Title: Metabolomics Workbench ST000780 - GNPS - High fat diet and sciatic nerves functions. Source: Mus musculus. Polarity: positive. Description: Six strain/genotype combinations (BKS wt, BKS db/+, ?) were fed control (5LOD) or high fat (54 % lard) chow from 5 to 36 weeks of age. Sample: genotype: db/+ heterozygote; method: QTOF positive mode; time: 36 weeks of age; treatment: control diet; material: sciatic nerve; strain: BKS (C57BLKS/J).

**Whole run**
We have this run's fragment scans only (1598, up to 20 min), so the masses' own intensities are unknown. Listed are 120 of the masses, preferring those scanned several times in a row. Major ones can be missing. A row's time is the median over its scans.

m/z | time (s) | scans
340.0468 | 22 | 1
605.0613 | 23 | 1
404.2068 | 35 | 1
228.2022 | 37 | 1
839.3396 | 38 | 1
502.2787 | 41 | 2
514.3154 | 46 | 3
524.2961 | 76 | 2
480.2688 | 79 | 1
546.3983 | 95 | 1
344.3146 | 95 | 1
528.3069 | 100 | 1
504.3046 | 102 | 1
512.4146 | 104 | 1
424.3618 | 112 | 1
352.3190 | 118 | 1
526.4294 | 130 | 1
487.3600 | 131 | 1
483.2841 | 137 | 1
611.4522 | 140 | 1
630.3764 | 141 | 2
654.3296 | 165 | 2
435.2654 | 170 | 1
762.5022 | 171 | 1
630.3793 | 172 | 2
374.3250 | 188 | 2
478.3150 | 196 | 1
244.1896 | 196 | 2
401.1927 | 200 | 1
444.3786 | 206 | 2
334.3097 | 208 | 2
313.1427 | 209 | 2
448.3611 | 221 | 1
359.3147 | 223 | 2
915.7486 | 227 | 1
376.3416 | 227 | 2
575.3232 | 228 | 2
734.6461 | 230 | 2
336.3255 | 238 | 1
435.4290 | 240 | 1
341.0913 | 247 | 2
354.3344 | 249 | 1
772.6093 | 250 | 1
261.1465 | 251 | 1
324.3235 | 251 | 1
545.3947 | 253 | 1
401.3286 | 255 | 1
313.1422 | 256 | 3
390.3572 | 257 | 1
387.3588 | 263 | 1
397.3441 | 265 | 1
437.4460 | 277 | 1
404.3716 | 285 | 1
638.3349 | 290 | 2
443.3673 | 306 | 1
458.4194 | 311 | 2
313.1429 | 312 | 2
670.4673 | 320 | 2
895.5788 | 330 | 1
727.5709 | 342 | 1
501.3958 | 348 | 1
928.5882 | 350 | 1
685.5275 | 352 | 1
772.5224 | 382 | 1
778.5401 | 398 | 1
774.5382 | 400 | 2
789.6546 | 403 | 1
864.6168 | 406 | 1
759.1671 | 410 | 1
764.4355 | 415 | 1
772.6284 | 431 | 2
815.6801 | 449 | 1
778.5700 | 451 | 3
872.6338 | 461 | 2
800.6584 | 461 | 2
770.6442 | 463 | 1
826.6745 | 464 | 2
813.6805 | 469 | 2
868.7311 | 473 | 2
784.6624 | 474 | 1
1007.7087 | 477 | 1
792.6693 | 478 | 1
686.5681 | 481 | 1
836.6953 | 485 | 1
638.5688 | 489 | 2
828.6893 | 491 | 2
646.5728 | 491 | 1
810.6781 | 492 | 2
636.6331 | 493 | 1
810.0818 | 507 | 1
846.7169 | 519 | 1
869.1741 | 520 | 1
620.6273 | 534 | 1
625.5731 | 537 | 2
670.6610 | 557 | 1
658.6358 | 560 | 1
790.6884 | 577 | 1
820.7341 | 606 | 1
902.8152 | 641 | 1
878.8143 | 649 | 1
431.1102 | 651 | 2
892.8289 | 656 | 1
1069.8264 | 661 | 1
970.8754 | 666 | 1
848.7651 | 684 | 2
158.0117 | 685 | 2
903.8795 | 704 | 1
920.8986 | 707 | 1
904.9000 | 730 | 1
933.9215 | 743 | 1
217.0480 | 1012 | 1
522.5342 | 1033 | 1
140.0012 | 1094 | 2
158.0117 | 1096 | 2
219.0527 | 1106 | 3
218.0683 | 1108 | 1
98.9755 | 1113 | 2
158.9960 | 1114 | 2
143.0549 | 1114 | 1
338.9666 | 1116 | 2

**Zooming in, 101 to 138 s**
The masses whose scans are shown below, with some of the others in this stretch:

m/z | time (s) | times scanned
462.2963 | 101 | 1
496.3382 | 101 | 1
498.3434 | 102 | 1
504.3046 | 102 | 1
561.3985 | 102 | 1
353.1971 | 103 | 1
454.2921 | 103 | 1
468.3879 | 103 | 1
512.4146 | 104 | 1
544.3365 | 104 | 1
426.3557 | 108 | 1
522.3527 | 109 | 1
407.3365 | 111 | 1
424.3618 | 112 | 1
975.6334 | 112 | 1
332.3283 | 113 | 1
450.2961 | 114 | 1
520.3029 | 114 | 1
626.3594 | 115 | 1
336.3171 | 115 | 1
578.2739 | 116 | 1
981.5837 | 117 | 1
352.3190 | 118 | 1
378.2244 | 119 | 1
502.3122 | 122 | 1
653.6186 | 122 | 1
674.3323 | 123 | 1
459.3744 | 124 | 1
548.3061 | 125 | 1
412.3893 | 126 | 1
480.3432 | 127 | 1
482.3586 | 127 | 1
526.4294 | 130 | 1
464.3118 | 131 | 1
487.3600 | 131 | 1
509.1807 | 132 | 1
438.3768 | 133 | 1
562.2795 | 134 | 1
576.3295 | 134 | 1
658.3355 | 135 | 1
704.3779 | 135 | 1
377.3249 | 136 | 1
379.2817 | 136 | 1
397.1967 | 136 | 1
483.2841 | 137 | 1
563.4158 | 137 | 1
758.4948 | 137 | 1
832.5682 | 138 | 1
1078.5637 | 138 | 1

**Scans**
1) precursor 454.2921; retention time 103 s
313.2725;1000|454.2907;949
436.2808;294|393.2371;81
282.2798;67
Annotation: Fragments are those of a lysophosphatidylethanolamine. Mass fits LPE 16:0, C21H44NO7P, as [M+H]+.
Peak assignments: m/z 454.2907 C21H45NO7P+ precursor; m/z 436.2808 C21H43NO6P+; m/z 313.2725 C19H37O3+; m/z 282.2798 C18H36NO+

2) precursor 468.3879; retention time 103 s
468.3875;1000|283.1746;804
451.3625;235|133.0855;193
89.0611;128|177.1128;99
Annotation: C24H54NO7+; most likely C24H50O7 as [M+NH4]+. No structure assigned. Class: Organooxygen compounds.
Peak assignments: m/z 468.3875 C24H54NO7+ precursor; m/z 451.3625 C24H51O7+; m/z 283.1746 C12H27O7+
Candidates for C24H50O7 [M+NH4]+, with the chance of each: Hexaethylene glycol monododecyl ether, CCCCCCCCCCCCOCCOCCOCCOCCOCCOCCO (45%); CCCCCCCCCCC(C)OCCOCCOCCOCCOCCOCCO (in silico) (4%); CCCCCCCC(CCCC)OCCOCCOCCOCCOCCOCCO (3%); none of these (48%)

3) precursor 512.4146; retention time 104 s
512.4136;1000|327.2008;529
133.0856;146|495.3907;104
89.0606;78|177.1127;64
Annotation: C26H58NO8+; most likely C26H54O8 as [M+NH4]+. No structure assigned. Class: Organooxygen compounds.
Peak assignments: m/z 512.4136 C26H58NO8+ precursor; m/z 495.3907 C26H55O8+; m/z 327.2008 C14H31O8+; m/z 177.1127 C8H17O4+; m/z 133.0856 C6H13O3+; m/z 89.0606 C4H9O2+
Candidates for C26H54O8 [M+NH4]+, with the chance of each: Dodecylheptaglycol, CCCCCCCCCCCCOCCOCCOCCOCCOCCOCCOCCO (18%); CCCCCCCCCCC(C)OCCOCCOCCOCCOCCOCCOCCO (in silico) (7%); CCCCCCCC(CCCC)OCCOCCOCCOCCOCCOCCOCCO (6%); none of these (69%)

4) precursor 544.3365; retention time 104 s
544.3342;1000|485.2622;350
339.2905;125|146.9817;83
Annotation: C26H52NNaO7P+; most likely C26H52NO7P as [M+Na]+. No structure assigned. Class: Glycerophospholipids.
Peak assignments: m/z 544.3342 C26H52NNaO7P+ precursor; m/z 485.2622 C23H43NaO7P+; m/z 339.2905 C21H39O3+; m/z 146.9817 C2H5NaO4P+

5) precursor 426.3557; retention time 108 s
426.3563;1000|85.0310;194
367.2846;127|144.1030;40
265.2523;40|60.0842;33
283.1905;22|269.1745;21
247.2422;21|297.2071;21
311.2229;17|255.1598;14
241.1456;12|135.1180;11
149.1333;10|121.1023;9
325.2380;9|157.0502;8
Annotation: Ion formula C25H48NO4+; adduct and structure open. Class: Fatty Acyls.
Peak assignments: m/z 426.3563 C25H48NO4+ precursor; m/z 367.2846 C22H39O4+; m/z 325.2380 C19H33O4+; m/z 311.2229 C18H31O4+; m/z 297.2071 C17H29O4+; m/z 283.1905 C16H27O4+; m/z 269.1745 C15H25O4+; m/z 265.2523 C18H33O+; m/z 255.1598 C14H23O4+; m/z 247.2422 C18H31+; m/z 157.0502 C7H9O4+; m/z 149.1333 C11H17+; m/z 144.1030 C7H14NO2+

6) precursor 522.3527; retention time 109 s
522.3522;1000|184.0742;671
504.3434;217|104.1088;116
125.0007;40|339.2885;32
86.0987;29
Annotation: Ion formula C26H53NO7P+; adduct and structure open. Class: Glycerophospholipids.
Peak assignments: m/z 522.3522 C26H53NO7P+ precursor; m/z 504.3434 C26H51NO6P+; m/z 339.2885 C21H39O3+; m/z 184.0742 C5H15NO4P+; m/z 125.0007 C2H6O4P+

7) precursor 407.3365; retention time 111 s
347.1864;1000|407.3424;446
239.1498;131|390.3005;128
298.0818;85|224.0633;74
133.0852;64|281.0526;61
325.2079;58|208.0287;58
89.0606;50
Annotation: Ion formula C22H47O6+; adduct and structure open. This scan alone may not settle the call. Some main peaks are unassigned, so the spectrum may be mixed.

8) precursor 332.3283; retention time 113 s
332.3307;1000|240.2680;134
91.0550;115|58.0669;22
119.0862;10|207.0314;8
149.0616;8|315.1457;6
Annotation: [M]+ of C23H42N: Benzyl-dimethyl-tetradecylammonium, CCCCCCCCCCCCCC[N+](C)(C)Cc1ccccc1, or an isomer much like it. Class: Benzene and substituted derivatives.
Peak assignments: m/z 332.3307 C23H42N+ precursor; m/z 240.2680 C16H34N+; m/z 119.0862 C9H11+; m/z 91.0550 C7H7+

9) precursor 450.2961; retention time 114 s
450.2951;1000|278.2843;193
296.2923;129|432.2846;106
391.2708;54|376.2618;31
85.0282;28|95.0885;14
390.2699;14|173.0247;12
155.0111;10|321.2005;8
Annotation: Ion formula probably C22H45NO6P+. This scan alone may not settle the call.

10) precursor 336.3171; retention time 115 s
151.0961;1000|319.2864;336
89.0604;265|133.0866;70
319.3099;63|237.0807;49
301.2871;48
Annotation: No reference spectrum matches. No confident formula. Fragments with one fitting formula: 133.0866 C6H13O3+, 89.0604 C4H9O2+. Possible markers: 89.0604 (polyethylene glycol unit).

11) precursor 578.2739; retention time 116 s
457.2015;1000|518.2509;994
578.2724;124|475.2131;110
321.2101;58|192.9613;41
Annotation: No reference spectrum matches. Formula candidates: C33H40NO8+ 0.22.

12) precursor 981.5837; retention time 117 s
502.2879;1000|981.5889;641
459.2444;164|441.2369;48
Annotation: Ion formula probably C46H92N2NaO14P2+. Another ion of the same compound would help confirm this.

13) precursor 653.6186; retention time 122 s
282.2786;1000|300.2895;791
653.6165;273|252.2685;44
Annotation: C40H81N2O4+; most likely C40H77NO4 as [M+NH4]+. No structure assigned.
Peak assignments: m/z 653.6165 C40H81N2O4+ precursor; m/z 300.2895 C18H38NO2+; m/z 282.2786 C18H36NO+; m/z 252.2685 C17H34N+

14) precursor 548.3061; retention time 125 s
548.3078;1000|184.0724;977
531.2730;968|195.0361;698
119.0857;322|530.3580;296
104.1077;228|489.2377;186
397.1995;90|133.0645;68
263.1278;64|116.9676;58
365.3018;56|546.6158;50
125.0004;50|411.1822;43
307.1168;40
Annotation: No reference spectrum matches. No confident formula. Mass differences fit C3H9N to 489.2377. Fragments with one fitting formula: 119.0857 C9H11+, 104.1077 C5H14NO+. Possible markers: 104.1077 (choline).

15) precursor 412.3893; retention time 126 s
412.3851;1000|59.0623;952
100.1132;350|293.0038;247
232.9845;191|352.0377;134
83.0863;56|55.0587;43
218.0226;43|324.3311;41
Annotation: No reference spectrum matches. No confident formula. Fragments with one fitting formula: 100.1132 C6H14N+, 83.0863 C6H11+.

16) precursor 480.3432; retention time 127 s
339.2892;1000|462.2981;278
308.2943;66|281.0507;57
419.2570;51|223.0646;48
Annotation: Ion formula probably C24H51NO6P+.
Peak assignments: m/z 339.2892 C21H39O3+; m/z 308.2943 C20H38NO+

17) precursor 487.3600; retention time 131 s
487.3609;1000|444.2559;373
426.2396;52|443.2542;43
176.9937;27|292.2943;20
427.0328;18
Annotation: Ion formula probably C25H52NaO7+. Another ion of the same compound would help confirm this.

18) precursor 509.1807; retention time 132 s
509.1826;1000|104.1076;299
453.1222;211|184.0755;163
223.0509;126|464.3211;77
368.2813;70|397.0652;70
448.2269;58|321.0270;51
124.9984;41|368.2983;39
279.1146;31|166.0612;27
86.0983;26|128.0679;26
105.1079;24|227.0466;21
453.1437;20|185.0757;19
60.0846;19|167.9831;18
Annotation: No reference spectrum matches. No confident formula. Mass differences fit C4H8 to 453.1222. Fragments with one fitting formula: 104.1076 C5H14NO+. Possible markers: 104.1076 (choline).

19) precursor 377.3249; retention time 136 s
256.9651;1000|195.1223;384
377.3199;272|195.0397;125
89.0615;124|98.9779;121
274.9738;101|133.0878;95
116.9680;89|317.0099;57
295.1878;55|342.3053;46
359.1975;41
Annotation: Ion formula probably C21H45O5+.

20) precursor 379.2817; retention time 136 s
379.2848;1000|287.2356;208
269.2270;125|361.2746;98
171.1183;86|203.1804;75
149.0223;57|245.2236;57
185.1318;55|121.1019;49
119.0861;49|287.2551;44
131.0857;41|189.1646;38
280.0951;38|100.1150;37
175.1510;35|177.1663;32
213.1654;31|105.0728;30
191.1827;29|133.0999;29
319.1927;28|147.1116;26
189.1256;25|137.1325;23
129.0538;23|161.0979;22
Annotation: Tentatively the lipid MG 20:4 (C23H38O4, [M+H]+).
Peak assignments: m/z 379.2848 C23H39O4+ precursor; m/z 361.2746 C23H37O3+; m/z 287.2356 C20H31O+; m/z 269.2270 C20H29+; m/z 203.1804 C15H23+; m/z 189.1646 C14H21+; m/z 185.1318 C14H17+; m/z 149.0223 C8H5O3+; m/z 137.1325 C10H17+; m/z 131.0857 C10H11+; m/z 129.0538 C6H9O3+; m/z 121.1019 C9H13+; m/z 119.0861 C9H11+

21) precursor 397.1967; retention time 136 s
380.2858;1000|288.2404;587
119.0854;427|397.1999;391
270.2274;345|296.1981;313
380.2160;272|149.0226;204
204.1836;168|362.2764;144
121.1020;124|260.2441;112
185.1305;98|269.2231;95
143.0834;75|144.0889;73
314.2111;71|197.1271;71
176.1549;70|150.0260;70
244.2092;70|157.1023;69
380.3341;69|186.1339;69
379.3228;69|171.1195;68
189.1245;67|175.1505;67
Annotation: Ion formula probably C22H30NaO5+. This scan alone may not settle the call. Some main peaks are unassigned, so the spectrum may be mixed.

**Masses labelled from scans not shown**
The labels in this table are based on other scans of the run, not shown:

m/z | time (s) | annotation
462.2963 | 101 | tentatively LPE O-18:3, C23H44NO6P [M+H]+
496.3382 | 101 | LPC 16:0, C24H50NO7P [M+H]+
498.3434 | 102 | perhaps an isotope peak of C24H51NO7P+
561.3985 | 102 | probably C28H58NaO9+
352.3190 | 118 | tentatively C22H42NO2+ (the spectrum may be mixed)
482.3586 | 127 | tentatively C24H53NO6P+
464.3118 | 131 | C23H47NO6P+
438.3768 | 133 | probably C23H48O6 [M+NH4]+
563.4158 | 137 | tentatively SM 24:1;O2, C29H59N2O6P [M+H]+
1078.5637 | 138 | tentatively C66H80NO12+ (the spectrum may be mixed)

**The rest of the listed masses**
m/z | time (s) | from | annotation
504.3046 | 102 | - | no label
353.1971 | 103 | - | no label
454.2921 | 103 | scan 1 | LPE 16:0, C21H44NO7P [M+H]+
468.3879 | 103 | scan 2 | probably C24H50O7 [M+NH4]+, in a PEG-type series, so probably a contaminant
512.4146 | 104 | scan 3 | probably C26H54O8 [M+NH4]+, in a PEG-type series, so probably a contaminant
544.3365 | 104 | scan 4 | probably C26H52NO7P [M+Na]+
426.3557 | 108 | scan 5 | C25H48NO4+
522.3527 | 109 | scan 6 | C26H53NO7P+
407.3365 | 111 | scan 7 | probably C22H47O6+ (the spectrum may be mixed)
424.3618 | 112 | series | probably a PEG-type polymer or detergent, in a series with steps of C2H4O
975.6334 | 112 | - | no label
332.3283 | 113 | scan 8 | Benzyl-dimethyl-tetradecylammonium or an isomer, C23H42N [M]+, usually a lab contaminant
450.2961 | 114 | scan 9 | tentatively C22H45NO6P+
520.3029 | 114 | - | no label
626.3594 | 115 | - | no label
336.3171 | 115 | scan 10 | no label
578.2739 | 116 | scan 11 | no label
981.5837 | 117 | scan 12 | tentatively C46H92N2NaO14P2+
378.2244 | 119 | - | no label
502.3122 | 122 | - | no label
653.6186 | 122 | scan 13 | probably C40H77NO4 [M+NH4]+
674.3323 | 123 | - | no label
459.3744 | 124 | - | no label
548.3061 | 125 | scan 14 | no label
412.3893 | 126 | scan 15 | no label
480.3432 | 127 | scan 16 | tentatively C24H51NO6P+
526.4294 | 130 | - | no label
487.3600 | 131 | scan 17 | tentatively C25H52NaO7+
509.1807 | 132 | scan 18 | no label
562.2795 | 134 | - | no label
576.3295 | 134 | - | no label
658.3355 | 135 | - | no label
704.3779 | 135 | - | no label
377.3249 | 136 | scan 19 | tentatively C21H45O5+
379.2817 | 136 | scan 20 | tentatively MG 20:4, C23H38O4 [M+H]+
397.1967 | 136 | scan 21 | tentatively C22H30NaO5+ (the spectrum may be mixed)
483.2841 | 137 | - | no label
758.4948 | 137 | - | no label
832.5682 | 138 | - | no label